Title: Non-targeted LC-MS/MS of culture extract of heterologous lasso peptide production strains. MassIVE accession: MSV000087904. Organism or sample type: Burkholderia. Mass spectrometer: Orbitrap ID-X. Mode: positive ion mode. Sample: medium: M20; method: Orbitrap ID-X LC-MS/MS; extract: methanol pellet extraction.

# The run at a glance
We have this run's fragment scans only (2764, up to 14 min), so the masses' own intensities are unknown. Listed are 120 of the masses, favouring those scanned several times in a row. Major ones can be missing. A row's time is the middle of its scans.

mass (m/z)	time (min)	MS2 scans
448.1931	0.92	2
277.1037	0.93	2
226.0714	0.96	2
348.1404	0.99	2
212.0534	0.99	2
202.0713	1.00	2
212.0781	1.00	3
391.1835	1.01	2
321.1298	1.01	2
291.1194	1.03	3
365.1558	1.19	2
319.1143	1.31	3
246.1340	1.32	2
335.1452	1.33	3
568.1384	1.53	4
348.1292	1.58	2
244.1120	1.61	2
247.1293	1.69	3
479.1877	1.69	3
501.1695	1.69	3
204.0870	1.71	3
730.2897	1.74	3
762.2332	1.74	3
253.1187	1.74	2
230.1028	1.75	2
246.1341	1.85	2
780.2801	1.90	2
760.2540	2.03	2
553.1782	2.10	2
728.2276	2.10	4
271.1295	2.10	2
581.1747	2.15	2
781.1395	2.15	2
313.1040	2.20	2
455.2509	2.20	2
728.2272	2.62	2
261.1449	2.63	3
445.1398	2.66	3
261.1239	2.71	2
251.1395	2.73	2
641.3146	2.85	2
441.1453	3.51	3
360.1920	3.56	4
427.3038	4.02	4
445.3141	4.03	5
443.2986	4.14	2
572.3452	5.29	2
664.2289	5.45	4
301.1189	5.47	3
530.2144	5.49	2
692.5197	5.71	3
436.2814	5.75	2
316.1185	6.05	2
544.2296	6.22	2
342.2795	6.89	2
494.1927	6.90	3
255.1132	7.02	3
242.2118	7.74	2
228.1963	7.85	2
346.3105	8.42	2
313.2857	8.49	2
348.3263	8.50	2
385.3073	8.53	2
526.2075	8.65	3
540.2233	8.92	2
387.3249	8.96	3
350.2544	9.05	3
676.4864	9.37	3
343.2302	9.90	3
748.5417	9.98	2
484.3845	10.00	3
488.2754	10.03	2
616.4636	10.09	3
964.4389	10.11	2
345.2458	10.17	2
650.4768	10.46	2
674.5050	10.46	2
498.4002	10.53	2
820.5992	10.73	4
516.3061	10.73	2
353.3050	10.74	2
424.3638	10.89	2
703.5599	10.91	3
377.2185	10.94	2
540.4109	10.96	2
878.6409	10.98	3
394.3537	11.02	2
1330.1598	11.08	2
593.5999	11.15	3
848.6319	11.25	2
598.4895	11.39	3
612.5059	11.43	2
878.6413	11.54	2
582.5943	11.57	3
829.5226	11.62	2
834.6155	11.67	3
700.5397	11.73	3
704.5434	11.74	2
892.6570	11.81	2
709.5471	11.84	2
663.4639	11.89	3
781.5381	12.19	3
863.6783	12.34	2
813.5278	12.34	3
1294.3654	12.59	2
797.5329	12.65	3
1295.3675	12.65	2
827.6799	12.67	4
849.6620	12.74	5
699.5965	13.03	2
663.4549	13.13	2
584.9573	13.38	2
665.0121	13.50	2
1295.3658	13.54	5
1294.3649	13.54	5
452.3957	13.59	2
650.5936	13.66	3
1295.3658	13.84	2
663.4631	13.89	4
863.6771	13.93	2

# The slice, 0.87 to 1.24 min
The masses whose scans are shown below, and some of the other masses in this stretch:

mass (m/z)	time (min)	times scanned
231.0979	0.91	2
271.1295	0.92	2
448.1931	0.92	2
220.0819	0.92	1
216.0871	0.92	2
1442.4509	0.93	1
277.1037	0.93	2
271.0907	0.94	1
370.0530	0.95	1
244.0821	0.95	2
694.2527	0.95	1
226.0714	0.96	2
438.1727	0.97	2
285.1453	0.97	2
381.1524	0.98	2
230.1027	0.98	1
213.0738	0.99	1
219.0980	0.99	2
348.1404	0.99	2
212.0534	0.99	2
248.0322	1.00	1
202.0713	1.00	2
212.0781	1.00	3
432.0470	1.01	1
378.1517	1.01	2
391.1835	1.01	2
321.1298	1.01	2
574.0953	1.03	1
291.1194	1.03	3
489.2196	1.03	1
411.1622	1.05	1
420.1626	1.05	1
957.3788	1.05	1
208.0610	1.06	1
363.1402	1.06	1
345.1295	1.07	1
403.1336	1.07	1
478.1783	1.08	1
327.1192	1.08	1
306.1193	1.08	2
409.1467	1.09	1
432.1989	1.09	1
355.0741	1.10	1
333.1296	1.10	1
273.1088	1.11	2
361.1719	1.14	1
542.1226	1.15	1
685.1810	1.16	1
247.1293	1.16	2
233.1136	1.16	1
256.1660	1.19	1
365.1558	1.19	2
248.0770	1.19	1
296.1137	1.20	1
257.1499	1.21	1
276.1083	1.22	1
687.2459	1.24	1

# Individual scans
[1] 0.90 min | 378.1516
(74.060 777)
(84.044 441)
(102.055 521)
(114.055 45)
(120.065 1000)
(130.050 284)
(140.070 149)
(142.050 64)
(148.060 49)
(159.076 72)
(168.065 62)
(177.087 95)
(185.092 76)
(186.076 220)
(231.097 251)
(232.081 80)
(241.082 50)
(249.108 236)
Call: Likely formula C14H23N3O9 ([M+H]+, ion C14H24N3O9+). Confidence 0.98. Class: Carboxylic acids and derivatives.
Candidates for C14H23N3O9 [M+H]+, with the chance of each: CC(O)C(NC(=O)CCC(NC(=O)CCC(N)C(=O)O)C(=O)O)C(=O)O: 28%; other: 72%

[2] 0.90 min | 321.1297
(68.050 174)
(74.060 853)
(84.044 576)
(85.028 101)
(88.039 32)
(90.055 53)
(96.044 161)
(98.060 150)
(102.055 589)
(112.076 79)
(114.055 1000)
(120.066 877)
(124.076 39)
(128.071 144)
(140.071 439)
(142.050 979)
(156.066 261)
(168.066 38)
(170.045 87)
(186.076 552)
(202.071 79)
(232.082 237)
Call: Likely formula C12H20N2O8 ([M+H]+, ion C12H21N2O8+). Confidence 1.00. Class: Carboxylic acids and derivatives.

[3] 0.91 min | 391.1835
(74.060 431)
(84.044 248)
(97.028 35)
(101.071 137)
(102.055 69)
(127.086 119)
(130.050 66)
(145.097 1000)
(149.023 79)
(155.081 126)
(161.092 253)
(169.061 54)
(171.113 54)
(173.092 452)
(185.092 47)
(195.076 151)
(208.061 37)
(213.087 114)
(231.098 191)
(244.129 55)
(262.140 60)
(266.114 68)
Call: Likely formula C15H26N4O8 ([M+H]+, ion C15H27N4O8+). Confidence 1.00. Class: Carboxylic acids and derivatives.

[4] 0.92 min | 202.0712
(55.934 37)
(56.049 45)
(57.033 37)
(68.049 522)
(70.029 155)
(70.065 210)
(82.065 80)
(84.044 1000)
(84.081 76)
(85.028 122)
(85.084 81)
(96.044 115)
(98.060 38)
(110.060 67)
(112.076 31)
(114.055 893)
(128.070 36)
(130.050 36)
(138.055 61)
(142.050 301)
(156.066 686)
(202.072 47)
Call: Ion formula C8H12NO5+; adduct and structure open. Confidence 1.00.

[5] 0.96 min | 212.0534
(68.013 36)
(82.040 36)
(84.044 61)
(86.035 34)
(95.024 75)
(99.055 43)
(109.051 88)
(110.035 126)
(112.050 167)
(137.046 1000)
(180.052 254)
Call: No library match. No confident formula. By mass alone: 110.035 C4H4N3O+, 95.024 C4H3N2O+, 84.044 C4H6NO+.

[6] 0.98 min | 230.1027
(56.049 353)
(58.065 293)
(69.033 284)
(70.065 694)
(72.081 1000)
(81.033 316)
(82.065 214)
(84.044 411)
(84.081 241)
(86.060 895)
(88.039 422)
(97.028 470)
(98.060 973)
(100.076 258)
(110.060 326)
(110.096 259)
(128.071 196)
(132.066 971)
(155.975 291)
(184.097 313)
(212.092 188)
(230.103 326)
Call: Ion formula C10H16NO5+; adduct and structure open. Confidence 0.98.

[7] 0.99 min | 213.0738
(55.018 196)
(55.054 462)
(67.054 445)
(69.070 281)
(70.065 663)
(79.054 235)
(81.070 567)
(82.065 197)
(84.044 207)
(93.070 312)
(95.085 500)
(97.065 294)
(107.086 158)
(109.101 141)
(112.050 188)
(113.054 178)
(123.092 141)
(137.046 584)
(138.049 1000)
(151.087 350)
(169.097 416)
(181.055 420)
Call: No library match. No confident formula. By mass alone: 137.046 C5H5N4O+, 95.085 C7H11+, 81.070 C6H9+, 70.065 C4H8N+, 55.054 C4H7+.

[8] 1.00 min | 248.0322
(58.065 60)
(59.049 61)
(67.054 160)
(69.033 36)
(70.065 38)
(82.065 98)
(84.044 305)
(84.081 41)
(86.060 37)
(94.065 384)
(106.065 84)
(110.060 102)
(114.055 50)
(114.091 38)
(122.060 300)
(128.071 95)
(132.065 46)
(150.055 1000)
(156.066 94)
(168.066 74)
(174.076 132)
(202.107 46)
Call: Tentative: Pyridoxal 5'-phosphate (C8H10NO6P, [M+H]+), Cc1ncc(COP(=O)(O)O)c(C=O)c1O, or a close isomer. Belongs to Pyridines and derivatives.

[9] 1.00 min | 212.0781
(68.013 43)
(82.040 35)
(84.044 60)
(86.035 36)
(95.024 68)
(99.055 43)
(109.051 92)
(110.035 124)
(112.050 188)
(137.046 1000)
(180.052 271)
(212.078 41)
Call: Likely formula C7H9N5O3 ([M+H]+, ion C7H10N5O3+). Confidence 0.98.

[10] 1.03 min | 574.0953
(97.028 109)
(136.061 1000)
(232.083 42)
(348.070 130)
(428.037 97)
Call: Likely formula C16H25N5O14P2 ([M+H]+, ion C16H26N5O14P2+). Confidence 1.00. Class: Purine nucleotides.
Candidates for C16H25N5O14P2 [M+H]+, with the chance of each: CC1OC(OP(=O)(O)OP(=O)(O)OCC2OC(n3cnc4c(N)ncnc43)C(O)C2O)C(O)C(O)C1O: 17%; CC(OP(=O)(OCC1OC(n2cnc3c(N)ncnc32)C(O)C1O)OP(=O)(O)O)C(O)C(O)C(O)C=O: 4%; other: 79%

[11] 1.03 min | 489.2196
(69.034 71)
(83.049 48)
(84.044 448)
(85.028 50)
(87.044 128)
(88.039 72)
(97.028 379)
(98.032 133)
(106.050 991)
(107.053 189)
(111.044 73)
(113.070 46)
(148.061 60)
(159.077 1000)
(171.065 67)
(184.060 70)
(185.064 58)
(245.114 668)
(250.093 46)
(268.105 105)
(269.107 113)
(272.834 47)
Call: Best ion formula, uncertain: C20H33N4O10+. Another ion of the same compound would help confirm this. Confidence 0.50.

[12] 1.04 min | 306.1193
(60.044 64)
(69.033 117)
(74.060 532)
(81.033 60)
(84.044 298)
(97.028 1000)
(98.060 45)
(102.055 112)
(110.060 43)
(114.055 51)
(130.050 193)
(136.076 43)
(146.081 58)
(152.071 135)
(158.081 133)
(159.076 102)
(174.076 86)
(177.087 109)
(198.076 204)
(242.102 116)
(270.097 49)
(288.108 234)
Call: Best ion formula, uncertain: C12H20NO8+. Confidence 0.79.

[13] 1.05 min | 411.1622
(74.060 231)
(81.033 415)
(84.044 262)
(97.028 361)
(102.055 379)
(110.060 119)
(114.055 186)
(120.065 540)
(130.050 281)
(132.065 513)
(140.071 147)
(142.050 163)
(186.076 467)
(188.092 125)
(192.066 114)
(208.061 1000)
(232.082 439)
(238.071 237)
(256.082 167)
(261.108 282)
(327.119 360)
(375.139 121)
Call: Best ion formula, uncertain: C18H28NaO9+. This spectrum alone may not be enough to confirm it. Some main peaks are unassigned, so the spectrum may be mixed.

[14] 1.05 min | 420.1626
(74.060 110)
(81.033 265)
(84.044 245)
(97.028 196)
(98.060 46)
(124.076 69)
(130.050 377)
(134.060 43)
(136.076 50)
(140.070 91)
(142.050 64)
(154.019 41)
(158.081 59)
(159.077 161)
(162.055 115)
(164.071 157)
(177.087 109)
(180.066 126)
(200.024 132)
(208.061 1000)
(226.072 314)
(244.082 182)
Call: Best ion formula, uncertain: C16H26N3O10+. Another ion of the same compound would help confirm this. Confidence 0.85.

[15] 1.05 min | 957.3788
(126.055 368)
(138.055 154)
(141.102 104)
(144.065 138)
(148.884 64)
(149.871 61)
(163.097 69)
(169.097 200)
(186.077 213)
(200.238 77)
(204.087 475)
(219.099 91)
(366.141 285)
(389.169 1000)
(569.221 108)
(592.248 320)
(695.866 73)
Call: Best ion formula, uncertain: C36H65N2O27+. Confidence 0.53.

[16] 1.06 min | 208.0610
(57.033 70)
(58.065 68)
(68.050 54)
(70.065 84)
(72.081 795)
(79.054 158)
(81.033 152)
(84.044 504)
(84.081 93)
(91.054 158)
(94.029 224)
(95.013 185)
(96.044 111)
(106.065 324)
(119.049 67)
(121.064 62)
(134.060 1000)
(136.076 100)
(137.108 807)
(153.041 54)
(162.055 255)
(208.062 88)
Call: Best ion formula, uncertain: C10H10NO4+. Confidence 0.86.

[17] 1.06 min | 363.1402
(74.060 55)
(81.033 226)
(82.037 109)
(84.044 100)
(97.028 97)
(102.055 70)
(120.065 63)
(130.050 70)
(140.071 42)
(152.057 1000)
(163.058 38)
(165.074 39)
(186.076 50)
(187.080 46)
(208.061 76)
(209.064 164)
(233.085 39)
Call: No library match. No confident formula. By mass alone: 130.050 C5H8NO3+, 102.055 C4H8NO2+, 97.028 C5H5O2+, 84.044 C4H6NO+, 81.033 C5H5O+.

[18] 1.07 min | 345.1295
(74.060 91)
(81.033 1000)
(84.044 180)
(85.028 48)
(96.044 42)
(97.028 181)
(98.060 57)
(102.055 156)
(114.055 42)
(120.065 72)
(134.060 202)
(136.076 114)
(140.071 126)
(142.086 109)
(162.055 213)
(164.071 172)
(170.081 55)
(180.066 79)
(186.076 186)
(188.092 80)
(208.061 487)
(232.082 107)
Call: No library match. Tentative formulas, best first: C14H21N2O8+, score 0.79. Top candidate: [M+H]+ of C14H20N2O8. By mass alone: 140.071 C7H10NO2+, 102.055 C4H8NO2+, 97.028 C5H5O2+, 84.044 C4H6NO+, 81.033 C5H5O+.

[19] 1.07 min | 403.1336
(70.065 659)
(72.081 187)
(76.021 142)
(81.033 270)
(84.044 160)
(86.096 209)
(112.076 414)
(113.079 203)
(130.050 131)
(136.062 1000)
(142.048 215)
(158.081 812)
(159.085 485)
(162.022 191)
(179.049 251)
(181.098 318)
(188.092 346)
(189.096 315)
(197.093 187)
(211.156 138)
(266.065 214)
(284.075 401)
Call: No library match. No confident formula. By mass alone: 158.081 C7H12NO3+, 112.076 C6H10NO+, 86.096 C5H12N+, 81.033 C5H5O+, 70.065 C4H8N+.

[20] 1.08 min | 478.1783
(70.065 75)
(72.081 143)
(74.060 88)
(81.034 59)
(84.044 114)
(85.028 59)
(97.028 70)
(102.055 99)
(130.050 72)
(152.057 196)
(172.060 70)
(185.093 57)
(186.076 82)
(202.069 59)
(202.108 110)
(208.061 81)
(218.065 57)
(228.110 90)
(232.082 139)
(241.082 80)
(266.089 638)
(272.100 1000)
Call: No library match. No confident formula. By mass alone: 102.055 C4H8NO2+, 84.044 C4H6NO+, 74.060 C3H8NO+, 72.081 C4H10N+, 70.065 C4H8N+.

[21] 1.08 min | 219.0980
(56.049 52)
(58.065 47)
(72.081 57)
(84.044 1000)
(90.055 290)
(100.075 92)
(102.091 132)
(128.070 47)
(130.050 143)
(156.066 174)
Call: Formula C8H14N2O5, ion [M+H]+. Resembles Gamma-Glutamylalanine (CC(NC(=O)CCC(N)C(=O)O)C(=O)O) but not peak for peak; possibly an isomer. (Organic acids and derivatives / Carboxylic acids and derivatives)

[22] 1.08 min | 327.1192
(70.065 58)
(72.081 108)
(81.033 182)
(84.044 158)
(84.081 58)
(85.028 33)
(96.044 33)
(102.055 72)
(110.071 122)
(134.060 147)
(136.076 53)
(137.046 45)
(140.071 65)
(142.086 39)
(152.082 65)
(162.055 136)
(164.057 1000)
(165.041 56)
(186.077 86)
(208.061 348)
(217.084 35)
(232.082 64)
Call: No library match. No confident formula. By mass alone: 110.071 C5H8N3+, 102.055 C4H8NO2+, 84.044 C4H6NO+, 81.033 C5H5O+, 72.081 C4H10N+.

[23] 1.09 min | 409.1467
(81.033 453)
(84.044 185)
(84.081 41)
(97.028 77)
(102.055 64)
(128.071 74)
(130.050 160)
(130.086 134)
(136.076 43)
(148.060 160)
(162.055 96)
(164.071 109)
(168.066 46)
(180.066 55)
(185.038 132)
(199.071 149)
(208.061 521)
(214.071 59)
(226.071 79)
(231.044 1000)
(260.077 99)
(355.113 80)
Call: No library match. Tentative formulas, best first: C16H29N2O6S2+, score 0.13. By mass alone: 130.086 C6H12NO2+, 130.050 C5H8NO3+, 97.028 C5H5O2+, 84.044 C4H6NO+, 81.033 C5H5O+.

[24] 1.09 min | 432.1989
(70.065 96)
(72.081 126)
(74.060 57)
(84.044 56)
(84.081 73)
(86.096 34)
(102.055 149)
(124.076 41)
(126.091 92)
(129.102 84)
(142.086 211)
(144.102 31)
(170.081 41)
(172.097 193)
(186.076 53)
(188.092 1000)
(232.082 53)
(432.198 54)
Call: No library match. Tentative formulas, best first: C18H30N3O9+, score 0.55. Top candidate: [M+H]+ of C18H29N3O9. By mass alone: 172.097 C8H14NO3+, 126.091 C7H12NO+, 102.055 C4H8NO2+, 72.081 C4H10N+, 70.065 C4H8N+.

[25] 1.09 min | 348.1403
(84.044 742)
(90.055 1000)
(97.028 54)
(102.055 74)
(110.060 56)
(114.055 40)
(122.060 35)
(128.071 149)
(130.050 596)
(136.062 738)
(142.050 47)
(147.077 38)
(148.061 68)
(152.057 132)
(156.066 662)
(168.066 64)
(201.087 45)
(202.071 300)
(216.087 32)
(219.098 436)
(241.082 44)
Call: Best ion formula, uncertain: C13H22N3O8+. Confidence 0.58.
Candidates for C13H21N3O8 [M+H]+, with the chance of each: CC(NC(=O)CCC(NC(=O)CCC(N)C(=O)O)C(=O)O)C(=O)O: 14%; CC(NC(=O)CCC(N)C(=O)O)C(=O)NC(CCC(=O)O)C(=O)O (in silico): 6%; other: 80%

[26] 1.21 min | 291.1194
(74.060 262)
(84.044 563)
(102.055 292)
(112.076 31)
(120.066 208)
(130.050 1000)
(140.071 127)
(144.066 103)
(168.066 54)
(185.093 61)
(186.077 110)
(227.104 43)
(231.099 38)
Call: Likely formula C11H18N2O7 ([M+H]+, ion C11H19N2O7+). Confidence 0.99. Class: Carboxylic acids and derivatives.
Candidates for C11H18N2O7 [M+H]+, with the chance of each: CC(=O)NC(CCC(=O)NC(C(=O)O)C(C)O)C(=O)O (in silico): 13%; other: 87%

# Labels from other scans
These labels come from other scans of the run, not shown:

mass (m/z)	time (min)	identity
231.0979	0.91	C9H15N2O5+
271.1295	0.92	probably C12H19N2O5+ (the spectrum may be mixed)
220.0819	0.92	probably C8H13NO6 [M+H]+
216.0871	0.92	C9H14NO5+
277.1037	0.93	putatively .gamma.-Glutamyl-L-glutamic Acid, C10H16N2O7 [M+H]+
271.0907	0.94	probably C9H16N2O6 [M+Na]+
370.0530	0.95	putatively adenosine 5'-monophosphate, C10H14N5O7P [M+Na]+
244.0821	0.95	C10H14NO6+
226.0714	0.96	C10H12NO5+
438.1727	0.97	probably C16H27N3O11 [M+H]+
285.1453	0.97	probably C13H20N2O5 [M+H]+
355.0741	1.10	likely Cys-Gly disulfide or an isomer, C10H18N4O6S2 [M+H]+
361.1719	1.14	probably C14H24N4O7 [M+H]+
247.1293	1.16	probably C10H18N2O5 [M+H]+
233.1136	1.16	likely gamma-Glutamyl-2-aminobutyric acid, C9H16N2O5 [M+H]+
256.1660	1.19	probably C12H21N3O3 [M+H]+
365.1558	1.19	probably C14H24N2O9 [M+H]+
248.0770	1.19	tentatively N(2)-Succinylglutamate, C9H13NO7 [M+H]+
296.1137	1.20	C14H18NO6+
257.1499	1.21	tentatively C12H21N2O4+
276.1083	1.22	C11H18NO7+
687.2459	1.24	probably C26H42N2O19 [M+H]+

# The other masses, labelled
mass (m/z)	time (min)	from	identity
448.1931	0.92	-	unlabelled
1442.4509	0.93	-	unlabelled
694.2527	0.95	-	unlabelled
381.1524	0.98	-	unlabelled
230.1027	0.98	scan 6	C10H16NO5+
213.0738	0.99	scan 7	unlabelled
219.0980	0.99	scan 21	tentatively Gamma-Glutamylalanine or an isomer, C8H14N2O5 [M+H]+
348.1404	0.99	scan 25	tentatively C13H22N3O8+
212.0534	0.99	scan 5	unlabelled
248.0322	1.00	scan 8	tentatively Pyridoxal 5'-phosphate or an isomer, C8H10NO6P [M+H]+
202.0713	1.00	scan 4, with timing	probably [M+H-NH3]+ of the molecule that gives 219.0980 (tentatively Gamma-Glutamylalanine or an isomer)
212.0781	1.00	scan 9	probably C7H9N5O3 [M+H]+
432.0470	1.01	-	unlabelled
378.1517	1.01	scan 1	probably C14H23N3O9 [M+H]+
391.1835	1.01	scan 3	probably C15H26N4O8 [M+H]+
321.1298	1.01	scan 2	probably C12H20N2O8 [M+H]+
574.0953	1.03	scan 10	probably C16H25N5O14P2 [M+H]+
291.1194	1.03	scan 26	probably C11H18N2O7 [M+H]+
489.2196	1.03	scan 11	tentatively C20H33N4O10+
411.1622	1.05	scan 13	tentatively C18H28NaO9+ (the spectrum may be mixed)
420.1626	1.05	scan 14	tentatively C16H26N3O10+
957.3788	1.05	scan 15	tentatively C36H65N2O27+
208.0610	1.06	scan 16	tentatively C10H10NO4+
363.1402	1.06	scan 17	unlabelled
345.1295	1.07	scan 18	unlabelled
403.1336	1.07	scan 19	unlabelled
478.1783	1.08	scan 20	unlabelled
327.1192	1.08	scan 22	unlabelled
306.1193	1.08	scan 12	tentatively C12H20NO8+
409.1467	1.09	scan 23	unlabelled
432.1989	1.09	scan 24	unlabelled
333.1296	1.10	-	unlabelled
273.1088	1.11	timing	probably [M+H-H2O]+ of the molecule that gives 291.1194 (C11H18N2O7)
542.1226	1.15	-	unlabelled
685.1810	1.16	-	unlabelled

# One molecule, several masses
- At 0.99 min, 2 masses probably come from one molecule, tentatively Gamma-Glutamylalanine or an isomer (C8H14N2O5): 219.0980 [M+H]+ and 202.0713 [M+H-NH3]+.
- At 1.03 min, 2 masses probably come from one molecule, C11H18N2O7: 291.1194 [M+H]+ and 273.1088 [M+H-H2O]+.